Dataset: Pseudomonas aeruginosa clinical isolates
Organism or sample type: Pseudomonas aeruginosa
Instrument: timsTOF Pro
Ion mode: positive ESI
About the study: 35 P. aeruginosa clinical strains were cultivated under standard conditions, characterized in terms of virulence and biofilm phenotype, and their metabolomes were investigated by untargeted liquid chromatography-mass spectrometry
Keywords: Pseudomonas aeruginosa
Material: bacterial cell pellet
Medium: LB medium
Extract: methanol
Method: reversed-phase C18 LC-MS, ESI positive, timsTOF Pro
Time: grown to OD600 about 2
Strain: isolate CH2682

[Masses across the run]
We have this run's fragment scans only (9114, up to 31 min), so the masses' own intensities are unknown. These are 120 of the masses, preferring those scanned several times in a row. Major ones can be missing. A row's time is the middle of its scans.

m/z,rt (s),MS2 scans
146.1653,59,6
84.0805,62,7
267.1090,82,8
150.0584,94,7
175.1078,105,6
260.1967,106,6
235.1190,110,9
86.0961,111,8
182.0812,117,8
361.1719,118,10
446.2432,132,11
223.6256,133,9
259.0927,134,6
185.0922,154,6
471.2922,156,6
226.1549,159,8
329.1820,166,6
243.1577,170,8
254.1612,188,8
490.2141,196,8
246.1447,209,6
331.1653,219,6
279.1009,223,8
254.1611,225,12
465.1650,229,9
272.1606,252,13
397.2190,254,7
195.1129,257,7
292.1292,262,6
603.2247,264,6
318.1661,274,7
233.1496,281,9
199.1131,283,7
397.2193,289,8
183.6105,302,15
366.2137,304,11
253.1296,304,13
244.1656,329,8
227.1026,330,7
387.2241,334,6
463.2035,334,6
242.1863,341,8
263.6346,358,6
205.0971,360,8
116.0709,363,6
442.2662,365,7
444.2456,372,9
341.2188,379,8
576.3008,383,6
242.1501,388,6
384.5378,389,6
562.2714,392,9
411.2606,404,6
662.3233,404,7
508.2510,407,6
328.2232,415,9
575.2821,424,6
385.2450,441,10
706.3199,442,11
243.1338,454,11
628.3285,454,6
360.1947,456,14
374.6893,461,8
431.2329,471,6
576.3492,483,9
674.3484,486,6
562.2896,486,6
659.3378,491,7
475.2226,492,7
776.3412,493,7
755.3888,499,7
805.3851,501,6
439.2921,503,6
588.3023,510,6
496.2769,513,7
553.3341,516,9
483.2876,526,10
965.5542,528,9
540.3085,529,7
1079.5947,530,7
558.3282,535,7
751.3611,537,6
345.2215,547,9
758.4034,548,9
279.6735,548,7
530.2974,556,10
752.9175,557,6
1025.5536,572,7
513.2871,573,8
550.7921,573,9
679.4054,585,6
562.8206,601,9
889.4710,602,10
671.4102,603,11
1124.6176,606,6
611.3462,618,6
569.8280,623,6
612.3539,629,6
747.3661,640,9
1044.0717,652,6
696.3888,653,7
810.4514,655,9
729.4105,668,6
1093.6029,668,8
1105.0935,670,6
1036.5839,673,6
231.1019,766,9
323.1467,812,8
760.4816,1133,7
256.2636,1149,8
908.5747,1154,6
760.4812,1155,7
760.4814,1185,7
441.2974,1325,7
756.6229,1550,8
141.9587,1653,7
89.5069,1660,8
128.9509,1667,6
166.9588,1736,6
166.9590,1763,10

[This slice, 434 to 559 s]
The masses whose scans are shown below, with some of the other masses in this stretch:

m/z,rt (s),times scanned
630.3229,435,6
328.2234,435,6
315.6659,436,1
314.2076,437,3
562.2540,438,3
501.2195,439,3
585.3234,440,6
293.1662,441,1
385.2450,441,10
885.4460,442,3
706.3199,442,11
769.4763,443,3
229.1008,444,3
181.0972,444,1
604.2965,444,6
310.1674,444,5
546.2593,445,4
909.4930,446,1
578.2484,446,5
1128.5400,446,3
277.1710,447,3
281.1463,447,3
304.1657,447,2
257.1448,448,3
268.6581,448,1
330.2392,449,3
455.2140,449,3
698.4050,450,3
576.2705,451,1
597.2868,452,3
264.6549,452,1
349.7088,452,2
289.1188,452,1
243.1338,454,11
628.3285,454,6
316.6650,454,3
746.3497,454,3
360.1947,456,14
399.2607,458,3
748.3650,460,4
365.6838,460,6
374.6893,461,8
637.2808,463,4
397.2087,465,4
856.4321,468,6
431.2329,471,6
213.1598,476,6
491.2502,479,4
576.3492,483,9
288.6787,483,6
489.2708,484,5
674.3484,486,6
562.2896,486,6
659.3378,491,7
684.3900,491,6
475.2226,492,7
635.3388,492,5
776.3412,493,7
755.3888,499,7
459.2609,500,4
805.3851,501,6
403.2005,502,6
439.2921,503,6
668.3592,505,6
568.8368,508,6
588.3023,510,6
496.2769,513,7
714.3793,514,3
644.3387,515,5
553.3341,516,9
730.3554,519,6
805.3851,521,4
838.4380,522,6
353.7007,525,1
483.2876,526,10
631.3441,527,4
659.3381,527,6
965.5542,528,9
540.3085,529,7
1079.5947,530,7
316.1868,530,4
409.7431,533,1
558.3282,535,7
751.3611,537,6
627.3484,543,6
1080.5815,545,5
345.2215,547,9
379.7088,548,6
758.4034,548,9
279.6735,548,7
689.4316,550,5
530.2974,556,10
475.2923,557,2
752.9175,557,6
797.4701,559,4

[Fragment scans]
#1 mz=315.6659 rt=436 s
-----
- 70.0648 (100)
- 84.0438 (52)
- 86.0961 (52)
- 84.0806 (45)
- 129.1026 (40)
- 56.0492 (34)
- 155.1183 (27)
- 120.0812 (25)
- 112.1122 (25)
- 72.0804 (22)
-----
Fragments with one fitting formula: 112.1122 C7H14N+, 86.0961 C5H12N+, 84.0806 C5H10N+, 72.0804 C4H10N+, 70.0648 C4H8N+, 56.0492 C3H6N+. Formula: undetermined. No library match.

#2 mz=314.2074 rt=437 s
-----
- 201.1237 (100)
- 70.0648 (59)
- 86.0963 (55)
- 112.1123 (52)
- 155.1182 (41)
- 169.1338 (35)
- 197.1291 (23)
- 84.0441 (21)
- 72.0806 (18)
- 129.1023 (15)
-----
C15H28N3O4+; most likely C15H27N3O4 as [M+H]+. No structure assigned. Estimated probability 0.75. Likely class: Carboxylic acids and derivatives.
Annotated peaks:
70.0648: C4H8N+
72.0806: C4H10N+
84.0441: C4H6NO+
86.0963: C5H12N+
112.1123: C7H14N+
129.1023: C6H13N2O+
155.1182: C8H15N2O+
169.1338: C9H17N2O+
197.1291: C10H17N2O2+
201.1237: C9H17N2O3+

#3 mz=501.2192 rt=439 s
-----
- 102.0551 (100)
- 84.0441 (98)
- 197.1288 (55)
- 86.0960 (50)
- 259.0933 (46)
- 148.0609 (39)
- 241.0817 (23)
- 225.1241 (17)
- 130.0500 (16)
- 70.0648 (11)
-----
C21H33N4O10+; most likely C21H32N4O10 as [M+H]+. No structure assigned. Estimated probability 0.87.
Structure candidates for C21H32N4O10 [M+H]+, most likely first:
CC(C)CC(NC(=O)C1CCC(=O)N1)C(=O)NC(CCC(=O)O)C(=O)NC(CCC(=O)O)C(=O)O (in silico), p=13%
CCC(C)C(NC(=O)C1CCC(=O)N1)C(=O)NC(CCC(=O)O)C(=O)NC(CCC(=O)O)C(=O)O (in silico), p=5%
not listed, p=82%
Annotated peaks:
70.0648: C4H8N+
84.0441: C4H6NO+
86.0960: C5H12N+
102.0551: C4H8NO2+
130.0500: C5H8NO3+
148.0609: C5H10NO4+
197.1288: C10H17N2O2+
225.1241: C11H17N2O3+
241.0817: C10H13N2O5+
259.0933: C10H15N2O6+

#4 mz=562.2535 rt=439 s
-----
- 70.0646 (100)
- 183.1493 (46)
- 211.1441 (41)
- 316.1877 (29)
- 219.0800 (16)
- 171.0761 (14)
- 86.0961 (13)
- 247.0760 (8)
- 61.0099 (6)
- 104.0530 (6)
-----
C23H40N5O9S+; most likely C23H39N5O9S as [M+H]+. No structure assigned. Estimated probability 0.80.
Structure candidates for C23H39N5O9S [M+H]+, most likely first:
CSCCC(NC(=O)C(N)CC(=O)O)C(=O)N1CCCC1C(=O)NC(CC(C)C)C(=O)NC(CO)C(=O)O (in silico), p=11%
not listed, p=89%
Annotated peaks:
61.0099: C2H5S+
70.0646: C4H8N+
86.0961: C5H12N+
104.0530: C4H10NS+
171.0761: C7H11N2O3+
183.1493: C10H19N2O+
211.1441: C11H19N2O2+
247.0760: C17H11O2+
316.1877: C14H26N3O5+

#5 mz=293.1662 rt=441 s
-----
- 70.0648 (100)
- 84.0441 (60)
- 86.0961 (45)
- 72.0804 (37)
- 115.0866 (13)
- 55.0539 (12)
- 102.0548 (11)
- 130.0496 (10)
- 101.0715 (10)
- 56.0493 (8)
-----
Fragments with one fitting formula: 115.0866 C5H11N2O+, 101.0715 C4H9N2O+, 86.0961 C5H12N+, 84.0441 C4H6NO+, 72.0804 C4H10N+, 70.0648 C4H8N+, 56.0493 C3H6N+, 55.0539 C4H7+. Formula: undetermined. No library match.

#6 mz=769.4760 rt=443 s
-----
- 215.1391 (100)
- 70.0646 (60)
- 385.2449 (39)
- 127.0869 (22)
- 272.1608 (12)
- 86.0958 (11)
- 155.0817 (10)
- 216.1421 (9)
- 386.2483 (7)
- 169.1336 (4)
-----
Fragments with one fitting formula: 155.0817 C7H11N2O2+, 127.0869 C6H11N2O+, 70.0646 C4H8N+. Formula: undetermined. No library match.

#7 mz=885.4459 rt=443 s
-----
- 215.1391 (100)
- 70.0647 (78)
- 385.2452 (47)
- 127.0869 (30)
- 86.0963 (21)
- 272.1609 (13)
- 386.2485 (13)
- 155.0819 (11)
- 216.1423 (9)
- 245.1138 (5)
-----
Fragments with one fitting formula: 155.0819 C7H11N2O2+, 127.0869 C6H11N2O+, 86.0963 C5H12N+, 70.0647 C4H8N+. Formula: undetermined. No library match.

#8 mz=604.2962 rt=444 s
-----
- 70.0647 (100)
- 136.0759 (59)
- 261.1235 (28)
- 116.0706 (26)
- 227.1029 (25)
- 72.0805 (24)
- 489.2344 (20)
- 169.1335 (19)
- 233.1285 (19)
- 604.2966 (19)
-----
[M+H]+ of C29H41N5O9; probably beta-casochemotide-1, CC(C)C(NC(=O)C1CCCN1C(=O)C(N)Cc1ccc(O)cc1)C(=O)NC(CCC(=O)O)C(=O)N1CCCC1C(=O)O or a near isomer. Estimated probability 0.76. Likely class: Polypeptides.
Annotated peaks:
70.0647: C4H8N+
72.0805: C4H10N+
116.0706: C5H10NO2+
136.0759: C8H10NO+
169.1335: C9H17N2O+
227.1029: C10H15N2O4+
233.1285: C13H17N2O2+
261.1235: C14H17N2O3+
489.2344: C24H33N4O7+
604.2966: C29H42N5O9+ (precursor)

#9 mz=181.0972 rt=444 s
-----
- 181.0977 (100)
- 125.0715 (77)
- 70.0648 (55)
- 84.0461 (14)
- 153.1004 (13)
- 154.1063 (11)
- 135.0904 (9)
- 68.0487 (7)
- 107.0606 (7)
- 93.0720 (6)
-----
Composition C9H13N2O2+; not identified further. A better scan would help confirm this. Estimated probability 0.97.
Annotated peaks:
68.0487: C4H6N+
70.0648: C4H8N+
107.0606: C6H7N2+
125.0715: C6H9N2O+
181.0977: C9H13N2O2+ (precursor)

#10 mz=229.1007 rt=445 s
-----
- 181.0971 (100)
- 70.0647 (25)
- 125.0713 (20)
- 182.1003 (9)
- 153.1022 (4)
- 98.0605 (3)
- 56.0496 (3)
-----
[M+H]+ of C10H16N2O2S; a weak lead is cyclo(methionylpropyl), CSCCC1NC(=O)C2CCCN2C1=O or something close to it. Estimated probability 0.60.
Annotated peaks:
70.0647: C4H8N+
125.0713: C6H9N2O+
153.1022: C8H13N2O+
181.0971: C9H13N2O2+

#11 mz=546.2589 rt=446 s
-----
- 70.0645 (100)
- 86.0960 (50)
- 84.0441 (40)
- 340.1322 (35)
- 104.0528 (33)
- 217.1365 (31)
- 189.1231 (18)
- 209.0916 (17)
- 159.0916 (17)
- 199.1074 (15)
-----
C23H40N5O8S+; most likely C23H39N5O8S as [M+H]+. No structure assigned. Estimated probability 0.71.
Annotated peaks:
70.0645: C4H8N+
84.0441: C4H6NO+
86.0960: C5H12N+
104.0528: C4H10NS+
159.0916: C10H11N2+
189.1231: C8H17N2O3+
199.1074: C9H15N2O3+
209.0916: C10H13N2O3+
217.1365: C10H21N2OS+
340.1322: C15H22N3O4S+

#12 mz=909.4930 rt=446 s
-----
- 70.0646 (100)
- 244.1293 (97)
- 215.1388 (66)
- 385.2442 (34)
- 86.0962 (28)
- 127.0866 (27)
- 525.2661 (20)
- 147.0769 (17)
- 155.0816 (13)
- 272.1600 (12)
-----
Fragments with one fitting formula: 155.0816 C7H11N2O2+, 147.0769 C5H11N2O3+, 127.0866 C6H11N2O+, 86.0962 C5H12N+, 70.0646 C4H8N+. Formula: undetermined. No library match.

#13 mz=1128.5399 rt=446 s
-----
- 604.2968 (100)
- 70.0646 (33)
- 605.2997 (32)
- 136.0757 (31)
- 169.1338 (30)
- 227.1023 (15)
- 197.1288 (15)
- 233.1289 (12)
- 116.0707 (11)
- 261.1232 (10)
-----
Fragments with one fitting formula: 169.1338 C9H17N2O+, 136.0757 C8H10NO+, 116.0707 C5H10NO2+, 70.0646 C4H8N+. Formula: undetermined. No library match.

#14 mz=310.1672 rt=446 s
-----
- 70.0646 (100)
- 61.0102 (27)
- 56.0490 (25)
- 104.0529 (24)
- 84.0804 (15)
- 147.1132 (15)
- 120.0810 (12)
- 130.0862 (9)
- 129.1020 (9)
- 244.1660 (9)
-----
Fragments with one fitting formula: 130.0862 C6H12NO2+, 129.1020 C6H13N2O+, 120.0810 C8H10N+, 84.0804 C5H10N+, 70.0646 C4H8N+, 56.0490 C3H6N+. Ranked ion formulas (unconfirmed): C13H28NO5S+ 0.09. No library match.

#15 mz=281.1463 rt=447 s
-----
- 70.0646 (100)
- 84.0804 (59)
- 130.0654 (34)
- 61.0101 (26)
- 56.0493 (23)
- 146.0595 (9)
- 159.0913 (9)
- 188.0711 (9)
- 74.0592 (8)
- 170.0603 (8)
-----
Fragments with one fitting formula: 84.0804 C5H10N+, 70.0646 C4H8N+, 56.0493 C3H6N+. Formula: undetermined. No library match.

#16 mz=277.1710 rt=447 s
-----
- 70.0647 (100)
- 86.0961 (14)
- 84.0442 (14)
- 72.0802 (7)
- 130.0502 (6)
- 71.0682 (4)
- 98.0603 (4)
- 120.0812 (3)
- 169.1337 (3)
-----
Fragments with one fitting formula: 86.0961 C5H12N+, 84.0442 C4H6NO+, 72.0802 C4H10N+, 70.0647 C4H8N+. Ranked ion formulas (unconfirmed): C19H21N2+ 0.20. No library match.

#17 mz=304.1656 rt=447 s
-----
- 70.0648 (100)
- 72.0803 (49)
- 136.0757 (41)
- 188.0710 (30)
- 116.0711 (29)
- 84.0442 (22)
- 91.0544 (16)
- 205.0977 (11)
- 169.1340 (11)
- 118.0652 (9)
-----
[M+H]+ of C16H21N3O3; a weak lead is Val-trp, CC(C)C(N)C(=O)NC(Cc1c[nH]c2ccccc12)C(=O)O or something close to it. Estimated probability 0.52.
Structure candidates for C16H21N3O3 [M+H]+, most likely first:
Val-trp, CC(C)C(N)C(=O)NC(Cc1c[nH]c2ccccc12)C(=O)O, p=33%
not listed, p=67%
Annotated peaks:
70.0648: C4H8N+
72.0803: C4H10N+
84.0442: C4H6NO+
91.0544: C7H7+
116.0711: C5H10NO2+
118.0652: C8H8N+
136.0757: C8H10NO+
169.1340: C9H17N2O+
188.0710: C11H10NO2+
205.0977: C11H13N2O2+

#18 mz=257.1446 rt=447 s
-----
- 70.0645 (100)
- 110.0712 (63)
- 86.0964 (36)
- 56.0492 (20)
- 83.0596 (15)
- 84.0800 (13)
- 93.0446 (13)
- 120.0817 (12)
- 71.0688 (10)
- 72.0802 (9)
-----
Fragments with one fitting formula: 110.0712 C5H8N3+, 93.0446 C5H5N2+, 86.0964 C5H12N+, 72.0802 C4H10N+, 56.0492 C3H6N+. Formula: undetermined. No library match.

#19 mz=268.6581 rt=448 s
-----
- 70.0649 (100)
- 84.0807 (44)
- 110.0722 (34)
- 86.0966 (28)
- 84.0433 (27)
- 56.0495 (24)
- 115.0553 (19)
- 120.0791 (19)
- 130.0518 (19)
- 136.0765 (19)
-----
Fragments with one fitting formula: 56.0495 C3H6N+. Formula: undetermined. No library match.

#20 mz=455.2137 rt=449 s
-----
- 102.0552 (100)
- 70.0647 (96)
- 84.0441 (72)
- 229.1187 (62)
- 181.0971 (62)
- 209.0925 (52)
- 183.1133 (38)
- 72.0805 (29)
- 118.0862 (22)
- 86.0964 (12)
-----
C20H31N4O8+; most likely C20H30N4O8 as [M+H]+. No structure assigned. Estimated probability 0.87. Likely class: Polypeptides.
Structure candidates for C20H32N4O9 [M+H-H2O]+, most likely first:
CC(C)C(NC(=O)C(CCC(=O)O)NC(=O)C1CCCN1C(=O)C(N)CCC(=O)O)C(=O)O (in silico), p=10%
not listed, p=90%
Annotated peaks:
70.0647: C4H8N+
72.0805: C4H10N+
84.0441: C4H6NO+
86.0964: C5H12N+
102.0552: C4H8NO2+
118.0862: C5H12NO2+
181.0971: C9H13N2O2+
183.1133: C9H15N2O2+
209.0925: C10H13N2O3+
229.1187: C10H17N2O4+

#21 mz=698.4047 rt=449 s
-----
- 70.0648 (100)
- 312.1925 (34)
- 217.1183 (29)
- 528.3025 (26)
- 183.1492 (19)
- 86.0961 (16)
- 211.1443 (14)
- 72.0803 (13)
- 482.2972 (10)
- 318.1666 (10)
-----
C32H56N7O10+; most likely C32H55N7O10 as [M+H]+. No structure assigned. Estimated probability 0.82.
Annotated peaks:
70.0648: C4H8N+
72.0803: C4H10N+
86.0961: C5H12N+
183.1492: C10H19N2O+
211.1443: C11H19N2O2+
217.1183: C9H17N2O4+
528.3025: C24H42N5O8+

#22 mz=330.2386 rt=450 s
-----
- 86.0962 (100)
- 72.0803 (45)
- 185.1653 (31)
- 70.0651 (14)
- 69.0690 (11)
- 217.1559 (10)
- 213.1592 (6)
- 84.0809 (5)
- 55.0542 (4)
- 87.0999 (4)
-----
C16H32N3O4+; most likely C16H31N3O4 as [M+H]+. No structure assigned. Estimated probability 0.98.
Structure candidates for C16H31N3O4 [M+H]+, most likely first:
Leu-Val-Val, CC(C)CC(N)C(=O)NC(C(=O)NC(C(=O)O)C(C)C)C(C)C, p=11%
Ile-Val-Val, CCC(C)C(N)C(=O)NC(C(=O)NC(C(=O)O)C(C)C)C(C)C, p=5%
Val-Ile-Val, CCC(C)C(NC(=O)C(N)C(C)C)C(=O)NC(C(=O)O)C(C)C, p=5%
Val-Leu-Val, CC(C)CC(NC(=O)C(N)C(C)C)C(=O)NC(C(=O)O)C(C)C, p=3%
not listed, p=76%
Annotated peaks:
69.0690: C5H9+
70.0651: C4H8N+
72.0803: C4H10N+
84.0809: C5H10N+
86.0962: C5H12N+
185.1653: C10H21N2O+
213.1592: C11H21N2O2+

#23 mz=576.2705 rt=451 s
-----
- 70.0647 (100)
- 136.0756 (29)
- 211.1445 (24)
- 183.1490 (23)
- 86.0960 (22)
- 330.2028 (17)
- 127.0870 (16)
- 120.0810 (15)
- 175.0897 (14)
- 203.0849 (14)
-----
Fragments with one fitting formula: 136.0756 C8H10NO+, 127.0870 C6H11N2O+, 120.0810 C8H10N+, 86.0960 C5H12N+, 70.0647 C4H8N+. Ranked ion formulas (unconfirmed): C32H38N3O7+ 0.21. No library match.

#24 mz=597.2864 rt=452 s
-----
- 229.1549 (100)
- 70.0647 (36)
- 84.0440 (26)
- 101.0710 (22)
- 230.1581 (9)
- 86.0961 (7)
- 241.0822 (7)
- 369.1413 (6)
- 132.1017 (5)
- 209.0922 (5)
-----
C26H41N6O10+; most likely C26H40N6O10 as [M+H]+. No structure assigned. Estimated probability 0.82.
Annotated peaks:
70.0647: C4H8N+
84.0440: C4H6NO+
86.0961: C5H12N+
101.0710: C4H9N2O+
132.1017: C6H14NO2+
209.0922: C10H13N2O3+
229.1549: C11H21N2O3+
241.0822: C10H13N2O5+
369.1413: C15H21N4O7+

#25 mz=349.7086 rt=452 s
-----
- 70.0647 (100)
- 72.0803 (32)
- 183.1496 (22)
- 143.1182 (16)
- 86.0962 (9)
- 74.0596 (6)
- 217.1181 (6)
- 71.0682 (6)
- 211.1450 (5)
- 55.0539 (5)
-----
Fragments with one fitting formula: 143.1182 C7H15N2O+, 86.0962 C5H12N+, 74.0596 C3H8NO+, 72.0803 C4H10N+, 70.0647 C4H8N+. Formula: undetermined. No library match.

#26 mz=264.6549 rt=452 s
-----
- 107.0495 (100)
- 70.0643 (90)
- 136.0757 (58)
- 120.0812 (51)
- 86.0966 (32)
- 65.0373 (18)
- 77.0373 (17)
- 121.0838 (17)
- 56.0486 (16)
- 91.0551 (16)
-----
Formula: undetermined. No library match.

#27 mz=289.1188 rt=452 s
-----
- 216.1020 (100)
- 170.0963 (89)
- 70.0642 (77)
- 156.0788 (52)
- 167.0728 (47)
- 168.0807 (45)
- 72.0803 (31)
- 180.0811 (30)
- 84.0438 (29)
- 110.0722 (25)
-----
Fragments with one fitting formula: 170.0963 C12H12N+, 72.0803 C4H10N+. Formula: undetermined. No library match.

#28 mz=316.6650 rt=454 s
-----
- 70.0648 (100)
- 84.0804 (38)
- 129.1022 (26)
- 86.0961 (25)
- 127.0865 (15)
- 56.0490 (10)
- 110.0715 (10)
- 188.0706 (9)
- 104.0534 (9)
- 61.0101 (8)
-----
Fragments with one fitting formula: 110.0715 C5H8N3+, 86.0961 C5H12N+, 84.0804 C5H10N+, 70.0648 C4H8N+, 56.0490 C3H6N+. Formula: undetermined. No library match.

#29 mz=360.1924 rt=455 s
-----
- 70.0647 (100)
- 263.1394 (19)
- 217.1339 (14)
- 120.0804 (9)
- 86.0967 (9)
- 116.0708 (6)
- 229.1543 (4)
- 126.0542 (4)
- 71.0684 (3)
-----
[M+H]+ of C19H25N3O4; probably Pro-Pro-Phe, O=C(O)C(Cc1ccccc1)NC(=O)C1CCCN1C(=O)C1CCCN1 or a near isomer. Estimated probability 0.72. Likely class: Polypeptides.
Annotated peaks:
70.0647: C4H8N+
86.0967: C5H12N+
116.0708: C5H10NO2+
120.0804: C8H10N+
217.1339: C13H17N2O+
229.1543: C11H21N2O3+
263.1394: C14H19N2O3+

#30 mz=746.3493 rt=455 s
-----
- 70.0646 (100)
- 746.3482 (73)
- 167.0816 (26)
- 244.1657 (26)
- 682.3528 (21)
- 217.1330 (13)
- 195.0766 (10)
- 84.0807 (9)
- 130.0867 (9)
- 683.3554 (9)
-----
Fragments with one fitting formula: 167.0816 C8H11N2O2+, 130.0867 C6H12NO2+, 84.0807 C5H10N+, 70.0646 C4H8N+. Ranked ion formulas (unconfirmed): C37H52N3O13+ 0.14. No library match.

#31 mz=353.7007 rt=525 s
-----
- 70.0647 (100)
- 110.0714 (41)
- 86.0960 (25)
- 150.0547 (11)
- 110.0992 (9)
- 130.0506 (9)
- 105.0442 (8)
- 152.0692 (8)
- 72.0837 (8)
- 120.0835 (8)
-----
Fragments with one fitting formula: 130.0506 C5H8NO3+, 110.0714 C5H8N3+, 105.0442 C6H5N2+, 86.0960 C5H12N+, 70.0647 C4H8N+. Formula: undetermined. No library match.

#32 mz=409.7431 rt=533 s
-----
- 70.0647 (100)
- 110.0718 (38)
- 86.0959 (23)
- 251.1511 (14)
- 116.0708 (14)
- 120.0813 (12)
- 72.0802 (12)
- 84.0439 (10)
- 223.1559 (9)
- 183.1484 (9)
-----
Fragments with one fitting formula: 120.0813 C8H10N+, 116.0708 C5H10NO2+, 86.0959 C5H12N+, 84.0439 C4H6NO+, 70.0647 C4H8N+. Formula: undetermined. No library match.

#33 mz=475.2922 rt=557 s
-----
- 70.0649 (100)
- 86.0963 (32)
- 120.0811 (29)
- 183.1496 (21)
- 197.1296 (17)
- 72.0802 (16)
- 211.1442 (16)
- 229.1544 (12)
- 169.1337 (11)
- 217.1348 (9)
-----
C25H39N4O5+; most likely C25H38N4O5 as [M+H]+. No structure assigned. Estimated probability 0.92. Likely class: Polypeptides.
Structure candidates for C25H38N4O5 [M+H]+, most likely first:
CC(C)CC(NC(=O)C1CCCN1C(=O)C(N)C(C)C)C(=O)NC(Cc1ccccc1)C(=O)O (in silico), p=9%
CCC(C)C(NC(=O)C1CCCN1C(=O)C(N)C(C)C)C(=O)NC(Cc1ccccc1)C(=O)O (in silico), p=4%
not listed, p=87%
Annotated peaks:
70.0649: C4H8N+
72.0802: C4H10N+
86.0963: C5H12N+
120.0811: C8H10N+
169.1337: C9H17N2O+
183.1496: C10H19N2O+
197.1296: C10H17N2O2+
211.1442: C11H19N2O2+
229.1544: C11H21N2O3+

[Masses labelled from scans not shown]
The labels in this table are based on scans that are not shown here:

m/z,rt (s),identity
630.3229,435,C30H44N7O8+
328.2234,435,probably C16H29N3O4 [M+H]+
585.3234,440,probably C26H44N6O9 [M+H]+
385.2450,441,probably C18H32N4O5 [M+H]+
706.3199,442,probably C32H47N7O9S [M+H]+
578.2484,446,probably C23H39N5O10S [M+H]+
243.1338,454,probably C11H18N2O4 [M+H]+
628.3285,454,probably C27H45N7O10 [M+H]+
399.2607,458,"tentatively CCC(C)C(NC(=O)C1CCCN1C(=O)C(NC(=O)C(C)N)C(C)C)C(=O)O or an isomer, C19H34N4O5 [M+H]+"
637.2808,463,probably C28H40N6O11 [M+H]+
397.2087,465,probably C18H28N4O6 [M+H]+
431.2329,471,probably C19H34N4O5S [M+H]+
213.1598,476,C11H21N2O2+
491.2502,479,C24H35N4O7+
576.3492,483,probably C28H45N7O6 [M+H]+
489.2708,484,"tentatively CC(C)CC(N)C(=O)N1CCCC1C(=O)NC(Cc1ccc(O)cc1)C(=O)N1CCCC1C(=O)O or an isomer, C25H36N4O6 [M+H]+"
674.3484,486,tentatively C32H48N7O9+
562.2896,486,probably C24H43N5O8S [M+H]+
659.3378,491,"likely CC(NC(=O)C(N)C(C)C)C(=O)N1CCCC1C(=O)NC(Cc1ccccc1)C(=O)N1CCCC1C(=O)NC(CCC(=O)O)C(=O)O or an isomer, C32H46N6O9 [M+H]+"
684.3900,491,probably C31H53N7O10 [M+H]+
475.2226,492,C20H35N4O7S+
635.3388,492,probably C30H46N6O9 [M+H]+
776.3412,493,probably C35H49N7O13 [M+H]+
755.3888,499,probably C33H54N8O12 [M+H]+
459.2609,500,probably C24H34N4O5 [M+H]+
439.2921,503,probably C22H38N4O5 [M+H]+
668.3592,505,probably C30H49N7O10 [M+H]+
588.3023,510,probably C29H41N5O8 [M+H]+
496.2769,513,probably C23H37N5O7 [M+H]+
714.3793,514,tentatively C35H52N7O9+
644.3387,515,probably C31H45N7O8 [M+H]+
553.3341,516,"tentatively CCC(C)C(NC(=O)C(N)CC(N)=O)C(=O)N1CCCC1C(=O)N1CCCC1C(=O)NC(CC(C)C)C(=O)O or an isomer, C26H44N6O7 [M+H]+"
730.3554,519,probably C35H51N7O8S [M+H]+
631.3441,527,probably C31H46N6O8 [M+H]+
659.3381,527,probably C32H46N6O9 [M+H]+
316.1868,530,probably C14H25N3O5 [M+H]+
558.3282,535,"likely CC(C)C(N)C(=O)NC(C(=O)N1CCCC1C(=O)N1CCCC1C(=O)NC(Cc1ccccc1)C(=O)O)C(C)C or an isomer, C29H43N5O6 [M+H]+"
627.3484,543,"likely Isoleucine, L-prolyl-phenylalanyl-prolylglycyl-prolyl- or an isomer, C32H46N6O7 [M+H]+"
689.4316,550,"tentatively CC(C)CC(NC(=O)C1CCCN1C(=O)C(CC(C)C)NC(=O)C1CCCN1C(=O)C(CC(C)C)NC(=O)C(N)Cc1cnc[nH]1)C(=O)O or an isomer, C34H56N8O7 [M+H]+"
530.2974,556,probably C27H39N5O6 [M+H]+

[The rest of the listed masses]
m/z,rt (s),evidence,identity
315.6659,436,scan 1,unassigned
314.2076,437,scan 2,probably C15H27N3O4 [M+H]+
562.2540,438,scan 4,probably C23H39N5O9S [M+H]+
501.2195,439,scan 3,probably C21H32N4O10 [M+H]+
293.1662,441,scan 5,unassigned
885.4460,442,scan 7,unassigned
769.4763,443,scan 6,unassigned
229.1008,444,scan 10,"tentatively cyclo(methionylpropyl) or an isomer, C10H16N2O2S [M+H]+"
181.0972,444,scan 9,probably C9H13N2O2+
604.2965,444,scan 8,"likely beta-casochemotide-1 or an isomer, C29H41N5O9 [M+H]+"
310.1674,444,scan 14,unassigned
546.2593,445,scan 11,probably C23H39N5O8S [M+H]+
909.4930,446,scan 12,unassigned
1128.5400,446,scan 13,unassigned
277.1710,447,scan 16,unassigned
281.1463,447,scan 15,unassigned
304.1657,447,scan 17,"tentatively Val-trp or an isomer, C16H21N3O3 [M+H]+"
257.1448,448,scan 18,unassigned
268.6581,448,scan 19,unassigned
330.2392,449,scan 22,probably C16H31N3O4 [M+H]+
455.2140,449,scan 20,probably C20H30N4O8 [M+H]+
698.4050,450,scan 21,probably C32H55N7O10 [M+H]+
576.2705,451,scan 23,unassigned
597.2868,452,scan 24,probably C26H40N6O10 [M+H]+
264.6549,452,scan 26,unassigned
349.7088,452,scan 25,unassigned
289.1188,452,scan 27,unassigned
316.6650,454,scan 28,unassigned
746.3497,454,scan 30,unassigned
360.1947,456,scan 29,"likely Pro-Pro-Phe or an isomer, C19H25N3O4 [M+H]+"
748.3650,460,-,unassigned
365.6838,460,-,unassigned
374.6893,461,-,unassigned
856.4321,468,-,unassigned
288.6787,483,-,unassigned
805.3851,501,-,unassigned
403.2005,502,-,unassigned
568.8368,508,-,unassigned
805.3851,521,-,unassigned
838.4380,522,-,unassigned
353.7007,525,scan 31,unassigned
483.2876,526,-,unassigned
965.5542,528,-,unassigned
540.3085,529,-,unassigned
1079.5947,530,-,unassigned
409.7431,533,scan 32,unassigned
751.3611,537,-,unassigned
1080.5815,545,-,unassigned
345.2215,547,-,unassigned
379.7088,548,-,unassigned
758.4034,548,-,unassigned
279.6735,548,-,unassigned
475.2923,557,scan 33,probably C25H38N4O5 [M+H]+
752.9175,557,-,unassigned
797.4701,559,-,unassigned